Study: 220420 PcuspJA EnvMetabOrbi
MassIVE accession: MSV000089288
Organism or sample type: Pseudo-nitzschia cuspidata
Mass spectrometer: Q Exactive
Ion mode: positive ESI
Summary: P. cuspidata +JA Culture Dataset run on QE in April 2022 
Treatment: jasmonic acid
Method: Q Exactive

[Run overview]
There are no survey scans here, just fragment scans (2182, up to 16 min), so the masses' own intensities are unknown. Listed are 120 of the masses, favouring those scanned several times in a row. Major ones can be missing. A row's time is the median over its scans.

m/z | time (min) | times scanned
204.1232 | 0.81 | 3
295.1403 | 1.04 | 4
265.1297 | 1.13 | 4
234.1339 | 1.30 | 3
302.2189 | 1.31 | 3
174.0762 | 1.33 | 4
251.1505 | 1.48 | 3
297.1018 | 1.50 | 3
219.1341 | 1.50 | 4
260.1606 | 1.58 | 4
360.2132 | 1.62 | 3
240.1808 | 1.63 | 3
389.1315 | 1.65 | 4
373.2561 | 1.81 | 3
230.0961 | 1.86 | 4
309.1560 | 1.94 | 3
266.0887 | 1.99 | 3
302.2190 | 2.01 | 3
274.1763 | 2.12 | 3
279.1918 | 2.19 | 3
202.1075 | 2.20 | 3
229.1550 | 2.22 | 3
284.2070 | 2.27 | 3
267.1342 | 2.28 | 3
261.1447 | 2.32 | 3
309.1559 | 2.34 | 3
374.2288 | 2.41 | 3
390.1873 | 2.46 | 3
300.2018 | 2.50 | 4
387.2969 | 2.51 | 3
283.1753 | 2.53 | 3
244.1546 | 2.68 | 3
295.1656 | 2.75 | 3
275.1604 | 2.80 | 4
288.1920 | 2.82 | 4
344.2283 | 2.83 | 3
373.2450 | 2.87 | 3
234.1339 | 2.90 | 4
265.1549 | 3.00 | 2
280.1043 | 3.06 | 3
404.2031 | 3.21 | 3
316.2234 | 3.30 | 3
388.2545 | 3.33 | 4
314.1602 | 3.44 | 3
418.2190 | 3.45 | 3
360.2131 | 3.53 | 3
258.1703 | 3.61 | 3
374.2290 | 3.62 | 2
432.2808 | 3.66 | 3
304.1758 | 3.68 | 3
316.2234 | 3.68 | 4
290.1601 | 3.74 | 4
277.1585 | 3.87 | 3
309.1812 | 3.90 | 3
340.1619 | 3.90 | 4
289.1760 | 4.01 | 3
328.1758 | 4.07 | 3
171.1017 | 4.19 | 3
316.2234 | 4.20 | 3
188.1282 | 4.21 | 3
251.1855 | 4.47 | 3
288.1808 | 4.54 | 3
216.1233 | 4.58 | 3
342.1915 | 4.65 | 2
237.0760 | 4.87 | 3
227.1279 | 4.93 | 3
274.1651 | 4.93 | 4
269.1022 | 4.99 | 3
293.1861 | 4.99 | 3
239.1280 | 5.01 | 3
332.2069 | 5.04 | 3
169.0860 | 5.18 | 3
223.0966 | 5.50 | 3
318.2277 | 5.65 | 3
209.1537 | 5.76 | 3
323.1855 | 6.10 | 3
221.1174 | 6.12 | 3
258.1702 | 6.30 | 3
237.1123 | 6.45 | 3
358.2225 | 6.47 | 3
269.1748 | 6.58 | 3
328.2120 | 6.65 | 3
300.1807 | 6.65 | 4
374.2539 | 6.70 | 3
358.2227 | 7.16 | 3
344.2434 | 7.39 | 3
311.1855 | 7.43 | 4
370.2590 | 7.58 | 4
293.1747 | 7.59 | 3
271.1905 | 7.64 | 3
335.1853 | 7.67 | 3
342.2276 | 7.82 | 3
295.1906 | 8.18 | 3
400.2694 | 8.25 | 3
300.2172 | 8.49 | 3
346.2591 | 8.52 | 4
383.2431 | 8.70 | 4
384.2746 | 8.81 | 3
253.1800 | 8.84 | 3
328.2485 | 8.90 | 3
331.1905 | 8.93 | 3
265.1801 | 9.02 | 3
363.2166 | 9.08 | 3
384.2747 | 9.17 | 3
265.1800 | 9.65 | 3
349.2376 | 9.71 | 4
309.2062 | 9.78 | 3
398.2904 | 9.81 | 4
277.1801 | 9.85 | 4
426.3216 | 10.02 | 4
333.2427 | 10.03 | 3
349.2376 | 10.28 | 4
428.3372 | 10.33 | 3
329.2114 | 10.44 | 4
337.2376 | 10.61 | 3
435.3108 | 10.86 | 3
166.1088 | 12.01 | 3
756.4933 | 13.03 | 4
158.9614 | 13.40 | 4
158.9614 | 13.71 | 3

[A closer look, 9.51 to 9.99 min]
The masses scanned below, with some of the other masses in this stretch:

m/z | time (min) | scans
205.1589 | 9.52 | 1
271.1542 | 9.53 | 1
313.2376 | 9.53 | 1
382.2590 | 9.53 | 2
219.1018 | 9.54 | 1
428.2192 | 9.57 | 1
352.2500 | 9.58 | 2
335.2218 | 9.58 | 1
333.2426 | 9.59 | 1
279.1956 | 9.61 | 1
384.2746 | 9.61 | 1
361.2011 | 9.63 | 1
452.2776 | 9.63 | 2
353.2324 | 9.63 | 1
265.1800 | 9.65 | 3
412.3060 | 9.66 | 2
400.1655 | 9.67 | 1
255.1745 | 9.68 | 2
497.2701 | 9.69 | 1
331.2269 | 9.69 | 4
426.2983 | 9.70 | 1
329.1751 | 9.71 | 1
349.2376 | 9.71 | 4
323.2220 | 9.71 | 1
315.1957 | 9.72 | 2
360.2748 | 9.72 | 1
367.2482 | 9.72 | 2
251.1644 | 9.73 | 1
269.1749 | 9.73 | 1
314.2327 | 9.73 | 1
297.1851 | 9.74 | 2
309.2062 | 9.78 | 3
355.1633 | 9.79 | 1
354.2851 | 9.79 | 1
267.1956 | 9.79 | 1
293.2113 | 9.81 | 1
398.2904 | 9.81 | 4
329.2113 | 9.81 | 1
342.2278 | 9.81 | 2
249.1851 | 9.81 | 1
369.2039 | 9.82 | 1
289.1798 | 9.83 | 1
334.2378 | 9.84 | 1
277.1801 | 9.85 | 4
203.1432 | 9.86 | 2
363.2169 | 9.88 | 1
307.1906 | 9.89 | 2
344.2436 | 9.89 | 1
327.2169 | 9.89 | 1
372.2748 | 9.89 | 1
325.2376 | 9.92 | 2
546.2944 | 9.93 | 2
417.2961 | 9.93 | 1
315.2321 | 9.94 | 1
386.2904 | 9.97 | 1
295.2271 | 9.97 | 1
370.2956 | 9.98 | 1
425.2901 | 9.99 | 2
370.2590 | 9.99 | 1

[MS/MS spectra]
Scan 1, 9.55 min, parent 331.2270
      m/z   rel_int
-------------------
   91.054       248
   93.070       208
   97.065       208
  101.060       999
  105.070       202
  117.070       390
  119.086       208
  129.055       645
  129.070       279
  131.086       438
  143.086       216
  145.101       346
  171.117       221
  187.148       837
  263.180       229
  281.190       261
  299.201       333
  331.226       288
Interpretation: Composition C21H31O3+; not identified further. (p = 1.00).
Peak assignments:
- 331.226 precursor
- 299.201 C20H27O2+ (CH4O lost)
- 281.190 C20H25O+
- 263.180 C20H23+
- 187.148 C14H19+
- 171.117 C13H15+
- 145.101 C11H13+
- 143.086 C11H11+
- 131.086 C10H11+
- 129.070 C10H9+
- 129.055 C6H9O3+
- 119.086 C9H11+
- 117.070 C9H9+
- 105.070 C8H9+
- 101.060 C5H9O2+
- 97.065 C6H9O+
- 93.070 C7H9+
- 91.054 C7H7+

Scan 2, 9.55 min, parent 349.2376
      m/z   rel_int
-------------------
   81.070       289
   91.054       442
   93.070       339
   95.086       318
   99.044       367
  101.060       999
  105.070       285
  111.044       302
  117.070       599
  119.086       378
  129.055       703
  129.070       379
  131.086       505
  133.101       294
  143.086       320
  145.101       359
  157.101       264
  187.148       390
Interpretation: Composition C21H33O4+; not identified further. (p = 1.00).
Peak assignments:
- 187.148 C14H19+
- 157.101 C12H13+
- 145.101 C11H13+
- 143.086 C11H11+
- 131.086 C10H11+
- 129.070 C10H9+
- 129.055 C6H9O3+
- 119.086 C9H11+
- 117.070 C9H9+
- 111.044 C6H7O2+
- 105.070 C8H9+
- 101.060 C5H9O2+
- 99.044 C5H7O2+
- 95.086 C7H11+
- 93.070 C7H9+
- 91.054 C7H7+
- 81.070 C6H9+

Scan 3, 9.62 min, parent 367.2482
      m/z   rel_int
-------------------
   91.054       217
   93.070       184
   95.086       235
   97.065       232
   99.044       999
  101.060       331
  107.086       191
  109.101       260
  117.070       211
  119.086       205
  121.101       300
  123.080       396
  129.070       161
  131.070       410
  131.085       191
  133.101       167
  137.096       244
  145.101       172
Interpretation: C21H35O5+; most likely C21H34O5 as [M+H]+. No structure assigned. (p = 0.84).
Peak assignments:
- 145.101 C11H13+
- 131.085 C10H11+
- 131.070 C6H11O3+
- 129.070 C10H9+
- 119.086 C9H11+
- 117.070 C9H9+
- 109.101 C8H13+
- 107.086 C8H11+
- 101.060 C5H9O2+
- 99.044 C5H7O2+
- 97.065 C6H9O+
- 95.086 C7H11+
- 93.070 C7H9+
- 91.054 C7H7+

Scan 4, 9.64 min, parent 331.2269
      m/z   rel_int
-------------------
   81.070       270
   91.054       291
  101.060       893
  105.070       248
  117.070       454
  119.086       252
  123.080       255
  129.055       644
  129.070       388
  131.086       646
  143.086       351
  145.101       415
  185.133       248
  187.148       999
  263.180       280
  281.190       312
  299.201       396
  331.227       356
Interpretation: Composition C21H31O3+; not identified further. (p = 1.00).
Peak assignments:
- 331.227 precursor
- 299.201 C20H27O2+ (CH4O lost)
- 281.190 C20H25O+
- 263.180 C20H23+
- 187.148 C14H19+
- 185.133 C14H17+
- 145.101 C11H13+
- 143.086 C11H11+
- 131.086 C10H11+
- 129.070 C10H9+
- 129.055 C6H9O3+
- 119.086 C9H11+
- 117.070 C9H9+
- 105.070 C8H9+
- 101.060 C5H9O2+
- 91.054 C7H7+
- 81.070 C6H9+

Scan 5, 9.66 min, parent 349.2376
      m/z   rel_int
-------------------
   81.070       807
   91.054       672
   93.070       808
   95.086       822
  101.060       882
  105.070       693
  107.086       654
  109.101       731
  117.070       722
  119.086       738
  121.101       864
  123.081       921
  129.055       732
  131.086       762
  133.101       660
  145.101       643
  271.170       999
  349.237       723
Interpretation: Best ion formula, uncertain: C21H33O4+. (p = 0.61).
Peak assignments:
- 349.237 precursor
- 271.170 C18H23O2+
- 145.101 C11H13+
- 131.086 C10H11+
- 129.055 C6H9O3+
- 119.086 C9H11+
- 117.070 C9H9+
- 109.101 C8H13+
- 107.086 C8H11+
- 105.070 C8H9+
- 101.060 C5H9O2+
- 95.086 C7H11+
- 93.070 C7H9+
- 91.054 C7H7+
- 81.070 C6H9+

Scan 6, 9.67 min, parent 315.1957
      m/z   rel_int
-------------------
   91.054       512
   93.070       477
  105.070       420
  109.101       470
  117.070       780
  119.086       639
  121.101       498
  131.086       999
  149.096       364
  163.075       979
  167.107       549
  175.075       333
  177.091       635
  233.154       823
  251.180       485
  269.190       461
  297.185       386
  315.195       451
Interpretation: Composition C20H27O3+; not identified further. (p = 1.00).
Peak assignments:
- 315.195 precursor
- 297.185 C20H25O2+ (H2O lost)
- 269.190 C19H25O+ (CH2O2 lost)
- 251.180 C19H23+ (CH2O2 + H2O lost)
- 233.154 C15H21O2+ (C5H6O lost)
- 177.091 C11H13O2+
- 175.075 C11H11O2+
- 167.107 C10H15O2+
- 163.075 C10H11O2+
- 149.096 C10H13O+
- 131.086 C10H11+
- 119.086 C9H11+
- 117.070 C9H9+
- 109.101 C8H13+
- 105.070 C8H9+
- 93.070 C7H9+
- 91.054 C7H7+

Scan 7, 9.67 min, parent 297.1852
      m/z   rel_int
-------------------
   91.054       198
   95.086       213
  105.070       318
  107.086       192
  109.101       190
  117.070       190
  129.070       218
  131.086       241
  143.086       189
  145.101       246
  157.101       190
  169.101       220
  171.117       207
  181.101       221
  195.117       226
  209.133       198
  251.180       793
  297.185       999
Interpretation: Composition C20H25O2+; not identified further. (p = 0.99).
Peak assignments:
- 297.185 precursor
- 251.180 C19H23+ (CH2O2 lost)
- 209.133 C16H17+ (C4H8O2 lost)
- 195.117 C15H15+
- 181.101 C14H13+
- 171.117 C13H15+
- 169.101 C13H13+
- 157.101 C12H13+
- 145.101 C11H13+
- 143.086 C11H11+
- 131.086 C10H11+
- 129.070 C10H9+
- 117.070 C9H9+
- 109.101 C8H13+
- 107.086 C8H11+
- 105.070 C8H9+
- 95.086 C7H11+
- 91.054 C7H7+

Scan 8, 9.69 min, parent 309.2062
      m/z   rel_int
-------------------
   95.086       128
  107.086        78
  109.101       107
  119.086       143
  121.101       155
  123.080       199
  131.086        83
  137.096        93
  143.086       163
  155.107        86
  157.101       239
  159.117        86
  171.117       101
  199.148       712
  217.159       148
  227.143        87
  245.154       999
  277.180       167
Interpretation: Composition C18H29O4+; not identified further. (p = 1.00).
Peak assignments:
- 277.180 C17H25O3+ (CH4O lost)
- 245.154 C16H21O2+
- 227.143 C16H19O+
- 217.159 C15H21O+ (C3H8O3 lost)
- 199.148 C15H19+
- 159.117 C12H15+
- 157.101 C12H13+
- 155.107 C9H15O2+
- 143.086 C11H11+
- 131.086 C10H11+
- 119.086 C9H11+
- 109.101 C8H13+
- 107.086 C8H11+
- 95.086 C7H11+

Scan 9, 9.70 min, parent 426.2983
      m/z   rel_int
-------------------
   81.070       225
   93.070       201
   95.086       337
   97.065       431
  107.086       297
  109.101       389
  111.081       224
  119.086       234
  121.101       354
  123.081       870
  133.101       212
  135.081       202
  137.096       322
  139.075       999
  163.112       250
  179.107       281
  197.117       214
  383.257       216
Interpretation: Low-mass fragments fit 163.112 C11H15O+, 139.075 C8H11O2+, 135.081 C9H11O+, 119.086 C9H11+, 111.081 C7H11O+, 109.101 C8H13+, 107.086 C8H11+, 97.065 C6H9O+, 95.086 C7H11+, 93.070 C7H9+, 81.070 C6H9+. Ranked ion formulas (unconfirmed): C20H45NO6P+ 0.23. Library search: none.

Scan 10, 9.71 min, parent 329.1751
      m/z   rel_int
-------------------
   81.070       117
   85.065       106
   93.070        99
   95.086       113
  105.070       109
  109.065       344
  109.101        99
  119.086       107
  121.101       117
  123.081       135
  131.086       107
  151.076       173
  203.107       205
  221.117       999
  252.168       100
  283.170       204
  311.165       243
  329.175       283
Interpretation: Composition C20H25O4+; not identified further. (p = 1.00).
Peak assignments:
- 329.175 precursor
- 311.165 C20H23O3+ (H2O lost)
- 283.170 C19H23O2+ (CH2O2 lost)
- 221.117 C13H17O3+
- 203.107 C13H15O2+
- 151.076 C9H11O2+
- 131.086 C10H11+
- 119.086 C9H11+
- 109.101 C8H13+
- 109.065 C7H9O+
- 105.070 C8H9+
- 95.086 C7H11+
- 93.070 C7H9+
- 85.065 C5H9O+
- 81.070 C6H9+

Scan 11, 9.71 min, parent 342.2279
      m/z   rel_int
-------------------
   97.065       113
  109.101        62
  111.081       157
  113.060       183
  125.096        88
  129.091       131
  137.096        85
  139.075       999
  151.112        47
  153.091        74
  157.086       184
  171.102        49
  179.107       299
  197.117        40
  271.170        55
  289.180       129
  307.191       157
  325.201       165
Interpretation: C18H32NO5+; most likely C18H28O5 as [M+NH4]+. No structure assigned. (p = 0.99).
Peak assignments:
- 325.201 C18H29O5+ (NH3 lost)
- 307.191 C18H27O4+ (H2O + NH3 lost)
- 289.180 C18H25O3+ (2 H2O + NH3 lost)
- 271.170 C18H23O2+
- 179.107 C11H15O2+
- 171.102 C9H15O3+
- 157.086 C8H13O3+
- 153.091 C9H13O2+
- 151.112 C10H15O+
- 139.075 C8H11O2+
- 129.091 C7H13O2+
- 125.096 C8H13O+
- 113.060 C6H9O2+
- 111.081 C7H11O+
- 109.101 C8H13+
- 97.065 C6H9O+

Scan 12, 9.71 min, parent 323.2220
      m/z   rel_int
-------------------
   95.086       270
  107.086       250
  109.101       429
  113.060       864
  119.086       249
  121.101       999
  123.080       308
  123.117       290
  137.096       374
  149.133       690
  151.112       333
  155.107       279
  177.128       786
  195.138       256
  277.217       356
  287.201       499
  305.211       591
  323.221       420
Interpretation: Composition C19H31O4+; not identified further. (p = 0.99).
Peak assignments:
- 323.221 precursor
- 305.211 C19H29O3+ (H2O lost)
- 287.201 C19H27O2+ (2 H2O lost)
- 277.217 C18H29O2+ (CH2O2 lost)
- 195.138 C12H19O2+
- 177.128 C12H17O+
- 155.107 C9H15O2+
- 151.112 C10H15O+
- 149.133 C11H17+
- 123.117 C9H15+
- 119.086 C9H11+
- 113.060 C6H9O2+
- 109.101 C8H13+
- 107.086 C8H11+
- 95.086 C7H11+

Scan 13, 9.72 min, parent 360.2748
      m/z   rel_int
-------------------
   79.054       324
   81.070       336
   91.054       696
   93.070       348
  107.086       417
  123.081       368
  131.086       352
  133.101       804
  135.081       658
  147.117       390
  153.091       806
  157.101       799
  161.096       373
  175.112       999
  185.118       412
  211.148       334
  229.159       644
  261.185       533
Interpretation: Best ion formula, uncertain: C19H38NO5+. (p = 0.56).
Peak assignments:
- 261.185 C17H25O2+
- 229.159 C16H21O+
- 185.118 C10H17O3+
- 175.112 C12H15O+
- 161.096 C11H13O+
- 157.101 C12H13+
- 153.091 C9H13O2+
- 147.117 C11H15+
- 135.081 C9H11O+
- 131.086 C10H11+
- 107.086 C8H11+
- 93.070 C7H9+
- 91.054 C7H7+
- 81.070 C6H9+
- 79.054 C6H7+

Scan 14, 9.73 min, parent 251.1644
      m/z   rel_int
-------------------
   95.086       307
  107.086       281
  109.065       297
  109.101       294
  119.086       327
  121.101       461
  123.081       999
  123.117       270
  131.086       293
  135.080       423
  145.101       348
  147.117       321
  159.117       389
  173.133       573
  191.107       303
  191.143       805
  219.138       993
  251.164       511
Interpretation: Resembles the [M+H]+ spectrum of Methyl jasmonate (CCC=CCC1C(=O)CCC1CC(=O)OC, m/z 225.1485); the precursor differs by +C2H2. (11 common, 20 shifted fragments) Ion C15H23O3+, neutral C15H22O3. Treat the relationship as a lead only.
Peak assignments:
- 251.164 precursor
- 219.138 C14H19O2+ (CH4O lost)
- 191.143 C13H19O+ (C2H4O2 lost)
- 191.107 C12H15O2+ (C3H8O lost)
- 173.133 C13H17+ (C2H6O3 lost)
- 159.117 C12H15+ (C3H8O3 lost)
- 147.117 C11H15+
- 145.101 C11H13+
- 135.080 C9H11O+
- 131.086 C10H11+
- 123.117 C9H15+
- 119.086 C9H11+
- 109.101 C8H13+
- 109.065 C7H9O+
- 107.086 C8H11+
- 95.086 C7H11+

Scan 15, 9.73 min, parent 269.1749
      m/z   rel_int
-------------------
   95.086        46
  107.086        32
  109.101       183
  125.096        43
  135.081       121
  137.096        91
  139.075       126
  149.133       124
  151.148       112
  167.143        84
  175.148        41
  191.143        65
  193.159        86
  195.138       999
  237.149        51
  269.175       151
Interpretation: C15H25O4+; most likely C15H24O4 as [M+H]+. No structure assigned. (p = 0.91).
Peak assignments:
- 269.175 precursor
- 237.149 C14H21O3+ (CH4O lost)
- 195.138 C12H19O2+ (C3H6O2 lost)
- 193.159 C13H21O+ (C2H4O3 lost)
- 191.143 C13H19O+ (C2H6O3 lost)
- 175.148 C13H19+ (C2H6O4 lost)
- 167.143 C11H19O+
- 151.148 C11H19+
- 149.133 C11H17+
- 139.075 C8H11O2+
- 135.081 C9H11O+
- 125.096 C8H13O+
- 109.101 C8H13+
- 95.086 C7H11+

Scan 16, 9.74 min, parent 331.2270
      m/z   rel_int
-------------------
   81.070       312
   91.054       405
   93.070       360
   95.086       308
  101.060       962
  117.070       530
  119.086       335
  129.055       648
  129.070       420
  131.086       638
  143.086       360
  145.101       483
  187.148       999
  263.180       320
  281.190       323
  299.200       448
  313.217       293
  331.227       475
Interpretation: Composition C21H31O3+; not identified further. (p = 1.00).
Peak assignments:
- 331.227 precursor
- 313.217 C21H29O2+ (H2O lost)
- 299.200 C20H27O2+ (CH4O lost)
- 281.190 C20H25O+
- 263.180 C20H23+
- 187.148 C14H19+
- 145.101 C11H13+
- 143.086 C11H11+
- 131.086 C10H11+
- 129.070 C10H9+
- 129.055 C6H9O3+
- 119.086 C9H11+
- 117.070 C9H9+
- 101.060 C5H9O2+
- 95.086 C7H11+
- 93.070 C7H9+
- 91.054 C7H7+
- 81.070 C6H9+

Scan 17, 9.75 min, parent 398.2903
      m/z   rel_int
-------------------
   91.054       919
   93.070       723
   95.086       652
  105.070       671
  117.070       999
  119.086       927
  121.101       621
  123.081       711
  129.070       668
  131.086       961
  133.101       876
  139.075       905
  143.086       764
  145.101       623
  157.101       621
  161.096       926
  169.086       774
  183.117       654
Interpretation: Composition C22H40NO5+; not identified further. (p = 1.00).
Peak assignments:
- 183.117 C14H15+
- 169.086 C9H13O3+
- 161.096 C11H13O+
- 157.101 C12H13+
- 145.101 C11H13+
- 143.086 C11H11+
- 139.075 C8H11O2+
- 131.086 C10H11+
- 129.070 C10H9+
- 119.086 C9H11+
- 117.070 C9H9+
- 105.070 C8H9+
- 95.086 C7H11+
- 93.070 C7H9+
- 91.054 C7H7+

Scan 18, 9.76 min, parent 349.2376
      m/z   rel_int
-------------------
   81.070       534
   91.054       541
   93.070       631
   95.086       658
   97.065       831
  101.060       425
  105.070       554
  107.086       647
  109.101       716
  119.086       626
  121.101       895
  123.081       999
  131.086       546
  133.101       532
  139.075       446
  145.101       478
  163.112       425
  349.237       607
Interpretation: Composition C21H33O4+; not identified further. (p = 0.99).
Peak assignments:
- 349.237 precursor
- 163.112 C11H15O+
- 145.101 C11H13+
- 139.075 C8H11O2+
- 131.086 C10H11+
- 119.086 C9H11+
- 109.101 C8H13+
- 107.086 C8H11+
- 105.070 C8H9+
- 101.060 C5H9O2+
- 97.065 C6H9O+
- 95.086 C7H11+
- 93.070 C7H9+
- 91.054 C7H7+
- 81.070 C6H9+

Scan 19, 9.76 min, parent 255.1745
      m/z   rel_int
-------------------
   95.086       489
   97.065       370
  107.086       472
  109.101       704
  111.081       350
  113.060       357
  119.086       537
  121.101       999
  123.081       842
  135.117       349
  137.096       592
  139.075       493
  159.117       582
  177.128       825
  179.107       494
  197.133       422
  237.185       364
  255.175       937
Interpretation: Composition C18H23O+; not identified further. (p = 1.00).
Peak assignments:
- 255.175 precursor
- 197.133 C15H17+ (C3H6O lost)
- 177.128 C12H17O+ (C6H6 lost)
- 159.117 C12H15+ (C6H8O lost)
- 135.117 C10H15+
- 119.086 C9H11+
- 111.081 C7H11O+
- 109.101 C8H13+
- 107.086 C8H11+
- 97.065 C6H9O+
- 95.086 C7H11+

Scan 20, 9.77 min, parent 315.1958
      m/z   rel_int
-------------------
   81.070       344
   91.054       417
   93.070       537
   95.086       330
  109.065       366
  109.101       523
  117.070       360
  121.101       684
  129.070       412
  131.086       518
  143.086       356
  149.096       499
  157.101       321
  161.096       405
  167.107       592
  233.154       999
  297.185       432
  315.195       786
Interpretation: Composition C20H27O3+; not identified further. (p = 1.00).
Peak assignments:
- 315.195 precursor
- 297.185 C20H25O2+ (H2O lost)
- 233.154 C15H21O2+ (C5H6O lost)
- 167.107 C10H15O2+
- 161.096 C11H13O+
- 157.101 C12H13+
- 149.096 C10H13O+
- 143.086 C11H11+
- 131.086 C10H11+
- 129.070 C10H9+
- 117.070 C9H9+
- 109.101 C8H13+
- 109.065 C7H9O+
- 95.086 C7H11+
- 93.070 C7H9+
- 91.054 C7H7+
- 81.070 C6H9+

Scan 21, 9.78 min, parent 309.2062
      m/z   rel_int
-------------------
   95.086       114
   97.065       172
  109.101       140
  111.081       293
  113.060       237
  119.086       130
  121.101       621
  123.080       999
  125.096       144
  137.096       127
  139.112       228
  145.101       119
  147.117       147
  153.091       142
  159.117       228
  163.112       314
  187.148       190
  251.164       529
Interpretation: Composition C18H29O4+; not identified further. (p = 0.98).
Peak assignments:
- 251.164 C15H23O3+ (C3H6O lost)
- 187.148 C14H19+
- 163.112 C11H15O+
- 159.117 C12H15+
- 153.091 C9H13O2+
- 147.117 C11H15+
- 145.101 C11H13+
- 139.112 C9H15O+
- 125.096 C8H13O+
- 119.086 C9H11+
- 113.060 C6H9O2+
- 111.081 C7H11O+
- 109.101 C8H13+
- 97.065 C6H9O+
- 95.086 C7H11+

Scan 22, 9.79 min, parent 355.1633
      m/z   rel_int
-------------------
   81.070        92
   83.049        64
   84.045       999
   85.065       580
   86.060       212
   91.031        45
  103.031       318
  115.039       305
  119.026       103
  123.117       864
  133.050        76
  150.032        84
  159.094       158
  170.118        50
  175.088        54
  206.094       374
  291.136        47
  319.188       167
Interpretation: Low-mass fragments fit 133.050 C5H9O4+, 123.117 C9H15+, 115.039 C5H7O3+, 86.060 C4H8NO+, 85.065 C5H9O+, 84.045 C4H6NO+, 83.049 C5H7O+, 81.070 C6H9+. Formula: undetermined. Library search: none.

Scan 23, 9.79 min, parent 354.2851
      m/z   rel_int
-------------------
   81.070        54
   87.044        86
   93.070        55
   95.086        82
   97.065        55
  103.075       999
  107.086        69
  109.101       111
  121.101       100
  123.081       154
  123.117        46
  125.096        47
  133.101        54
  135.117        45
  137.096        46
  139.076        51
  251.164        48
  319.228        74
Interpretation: Best ion formula, uncertain: C17H40NO6+. The call may need more than this one scan. (p = 0.74).
Chance of each structure for C17H36O6 [M+NH4]+:
- CCOCC(C)OCC(C)OCC(C)OCC(C)OCC(C)O 11%
- CCOC(C)COC(C)COC(C)COC(C)COC(C)CO 3%
- something else 86%
Peak assignments:
- 139.076 C8H11O2+
- 135.117 C10H15+
- 125.096 C8H13O+
- 123.117 C9H15+
- 109.101 C8H13+
- 107.086 C8H11+
- 103.075 C5H11O2+
- 97.065 C6H9O+
- 95.086 C7H11+
- 93.070 C7H9+
- 87.044 C4H7O2+
- 81.070 C6H9+

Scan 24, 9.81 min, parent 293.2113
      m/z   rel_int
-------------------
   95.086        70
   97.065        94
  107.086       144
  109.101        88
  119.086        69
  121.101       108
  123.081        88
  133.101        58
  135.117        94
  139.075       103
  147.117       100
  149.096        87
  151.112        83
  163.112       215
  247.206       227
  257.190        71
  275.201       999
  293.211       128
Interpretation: Composition C18H29O3+; not identified further. (p = 1.00).
Peak assignments:
- 293.211 precursor
- 275.201 C18H27O2+ (H2O lost)
- 257.190 C18H25O+ (2 H2O lost)
- 247.206 C17H27O+ (CH2O2 lost)
- 163.112 C11H15O+
- 151.112 C10H15O+
- 149.096 C10H13O+
- 147.117 C11H15+
- 139.075 C8H11O2+
- 135.117 C10H15+
- 119.086 C9H11+
- 109.101 C8H13+
- 107.086 C8H11+
- 97.065 C6H9O+
- 95.086 C7H11+

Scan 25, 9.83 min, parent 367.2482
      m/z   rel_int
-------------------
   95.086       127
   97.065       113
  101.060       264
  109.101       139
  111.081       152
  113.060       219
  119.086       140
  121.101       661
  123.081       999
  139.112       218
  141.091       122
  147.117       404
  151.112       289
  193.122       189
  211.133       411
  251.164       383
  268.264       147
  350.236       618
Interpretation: Composition C21H35O5+; not identified further. (p = 1.00).
Peak assignments:
- 251.164 C15H23O3+
- 211.133 C12H19O3+
- 193.122 C12H17O2+
- 151.112 C10H15O+
- 147.117 C11H15+
- 141.091 C8H13O2+
- 139.112 C9H15O+
- 119.086 C9H11+
- 113.060 C6H9O2+
- 111.081 C7H11O+
- 109.101 C8H13+
- 101.060 C5H9O2+
- 97.065 C6H9O+
- 95.086 C7H11+

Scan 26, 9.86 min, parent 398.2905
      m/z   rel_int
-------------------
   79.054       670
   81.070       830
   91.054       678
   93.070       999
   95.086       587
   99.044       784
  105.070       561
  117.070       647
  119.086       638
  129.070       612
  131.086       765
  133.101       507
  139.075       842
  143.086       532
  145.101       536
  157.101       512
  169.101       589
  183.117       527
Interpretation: C22H40NO5+; most likely C22H36O5 as [M+NH4]+. No structure assigned. (p = 0.86).
Chance of each structure for C22H36O5 [M+NH4]+:
- CCCCCC(O)C=CC1C(O)CC2OC(=CCCCC(=O)OCC)CC21 26%
- CCC=CCC=CCC=CCC(O)C=CC(O)C(CCCC(=O)OC)OC 9%
- something else 65%
Peak assignments:
- 183.117 C14H15+
- 169.101 C13H13+
- 157.101 C12H13+
- 145.101 C11H13+
- 143.086 C11H11+
- 139.075 C8H11O2+
- 131.086 C10H11+
- 129.070 C10H9+
- 119.086 C9H11+
- 117.070 C9H9+
- 105.070 C8H9+
- 99.044 C5H7O2+
- 95.086 C7H11+
- 93.070 C7H9+
- 91.054 C7H7+
- 81.070 C6H9+
- 79.054 C6H7+

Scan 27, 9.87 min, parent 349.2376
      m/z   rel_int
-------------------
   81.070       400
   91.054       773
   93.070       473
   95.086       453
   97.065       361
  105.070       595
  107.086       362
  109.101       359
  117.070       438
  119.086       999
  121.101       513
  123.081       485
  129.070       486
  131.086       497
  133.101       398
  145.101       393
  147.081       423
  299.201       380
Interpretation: C21H33O4+; most likely C21H32O4 as [M+H]+. No structure assigned. (p = 0.83).
Peak assignments:
- 299.201 C20H27O2+
- 147.081 C10H11O+
- 145.101 C11H13+
- 131.086 C10H11+
- 129.070 C10H9+
- 119.086 C9H11+
- 117.070 C9H9+
- 109.101 C8H13+
- 107.086 C8H11+
- 105.070 C8H9+
- 97.065 C6H9O+
- 95.086 C7H11+
- 93.070 C7H9+
- 91.054 C7H7+
- 81.070 C6H9+

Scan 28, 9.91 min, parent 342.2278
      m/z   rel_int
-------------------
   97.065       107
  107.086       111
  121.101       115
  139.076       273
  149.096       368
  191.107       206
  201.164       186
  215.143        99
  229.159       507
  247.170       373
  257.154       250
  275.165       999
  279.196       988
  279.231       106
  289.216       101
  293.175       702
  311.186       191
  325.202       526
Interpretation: C18H32NO5+; most likely C18H28O5 as [M+NH4]+. No structure assigned. (p = 0.98).
Peak assignments:
- 325.202 C18H29O5+ (NH3 lost)
- 311.186 C17H27O5+ (CH5N lost)
- 293.175 C17H25O4+
- 279.196 C17H27O3+ (CH5NO2 lost)
- 275.165 C17H23O3+
- 257.154 C17H21O2+
- 247.170 C16H23O2+
- 229.159 C16H21O+
- 215.143 C15H19O+
- 201.164 C15H21+
- 149.096 C10H13O+
- 139.076 C8H11O2+
- 107.086 C8H11+
- 97.065 C6H9O+

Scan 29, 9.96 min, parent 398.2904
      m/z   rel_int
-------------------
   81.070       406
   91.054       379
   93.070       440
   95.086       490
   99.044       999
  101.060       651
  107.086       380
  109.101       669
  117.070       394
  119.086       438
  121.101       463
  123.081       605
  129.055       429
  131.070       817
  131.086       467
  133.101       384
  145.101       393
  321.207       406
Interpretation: Composition C22H40NO5+; not identified further. (p = 0.99).
Peak assignments:
- 321.207 C19H29O4+
- 145.101 C11H13+
- 131.086 C10H11+
- 131.070 C6H11O3+
- 129.055 C6H9O3+
- 119.086 C9H11+
- 117.070 C9H9+
- 109.101 C8H13+
- 107.086 C8H11+
- 101.060 C5H9O2+
- 99.044 C5H7O2+
- 95.086 C7H11+
- 93.070 C7H9+
- 91.054 C7H7+
- 81.070 C6H9+

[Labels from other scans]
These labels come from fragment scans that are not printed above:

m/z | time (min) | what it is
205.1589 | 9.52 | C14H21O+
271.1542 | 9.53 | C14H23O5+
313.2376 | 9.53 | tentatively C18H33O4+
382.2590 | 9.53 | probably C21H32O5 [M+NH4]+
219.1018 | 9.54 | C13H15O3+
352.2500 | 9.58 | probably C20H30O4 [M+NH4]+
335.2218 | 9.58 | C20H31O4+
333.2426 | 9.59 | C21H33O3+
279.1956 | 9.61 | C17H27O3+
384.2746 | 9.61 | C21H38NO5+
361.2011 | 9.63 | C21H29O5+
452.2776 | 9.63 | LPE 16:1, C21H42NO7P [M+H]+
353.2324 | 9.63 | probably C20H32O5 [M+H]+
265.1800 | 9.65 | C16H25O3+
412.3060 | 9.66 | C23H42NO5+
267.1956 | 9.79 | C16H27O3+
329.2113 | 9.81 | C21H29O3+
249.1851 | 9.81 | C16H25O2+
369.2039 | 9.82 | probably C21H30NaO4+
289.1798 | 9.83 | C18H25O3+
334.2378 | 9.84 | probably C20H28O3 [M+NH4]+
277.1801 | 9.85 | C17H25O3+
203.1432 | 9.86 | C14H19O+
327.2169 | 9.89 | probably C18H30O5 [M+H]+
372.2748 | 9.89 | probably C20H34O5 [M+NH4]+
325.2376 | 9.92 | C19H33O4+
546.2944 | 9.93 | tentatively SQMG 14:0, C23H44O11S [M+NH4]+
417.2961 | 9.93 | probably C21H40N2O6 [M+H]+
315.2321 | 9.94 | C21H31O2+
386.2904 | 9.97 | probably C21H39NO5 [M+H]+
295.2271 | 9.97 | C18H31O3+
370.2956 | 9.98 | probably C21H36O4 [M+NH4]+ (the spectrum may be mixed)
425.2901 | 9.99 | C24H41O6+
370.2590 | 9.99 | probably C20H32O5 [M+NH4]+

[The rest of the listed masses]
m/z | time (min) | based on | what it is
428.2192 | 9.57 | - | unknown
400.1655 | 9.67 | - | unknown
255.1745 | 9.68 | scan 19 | C18H23O+
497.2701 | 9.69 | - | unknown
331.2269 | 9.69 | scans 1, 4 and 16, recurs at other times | C21H31O3+ (perhaps background, or a peak's tail)
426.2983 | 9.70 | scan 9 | unknown
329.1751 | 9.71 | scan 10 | C20H25O4+
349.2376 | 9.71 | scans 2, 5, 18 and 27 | probably C21H32O4 [M+H]+
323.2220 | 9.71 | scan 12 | C19H31O4+
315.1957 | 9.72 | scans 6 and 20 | C20H27O3+
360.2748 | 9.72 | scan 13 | tentatively C19H38NO5+
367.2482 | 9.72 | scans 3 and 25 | probably C21H34O5 [M+H]+
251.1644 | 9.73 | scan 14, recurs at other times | probably C15H22O3 [M+H]+ (perhaps background, or a peak's tail)
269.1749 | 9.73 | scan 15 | probably C15H24O4 [M+H]+
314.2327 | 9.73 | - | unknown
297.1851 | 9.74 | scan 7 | C20H25O2+
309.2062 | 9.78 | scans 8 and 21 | C18H29O4+
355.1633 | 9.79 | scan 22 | unknown
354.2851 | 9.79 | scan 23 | tentatively C17H40NO6+
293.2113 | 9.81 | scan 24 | C18H29O3+
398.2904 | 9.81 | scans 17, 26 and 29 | probably C22H36O5 [M+NH4]+
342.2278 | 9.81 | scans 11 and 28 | probably C18H28O5 [M+NH4]+
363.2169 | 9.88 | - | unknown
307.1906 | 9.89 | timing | probably [M+H-H2O]+ of the molecule that gives 342.2278 (C18H28O5)
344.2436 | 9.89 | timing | probably [M+NH4]+ of the molecule that gives 327.2169 (C18H30O5)

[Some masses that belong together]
- At 9.81 min, 2 masses probably come from one molecule, C18H28O5: 342.2278 [M+NH4]+ and 307.1906 [M+H-H2O]+.
- At 9.89 min, 2 masses probably come from one molecule, C18H30O5: 327.2169 [M+H]+ and 344.2436 [M+NH4]+.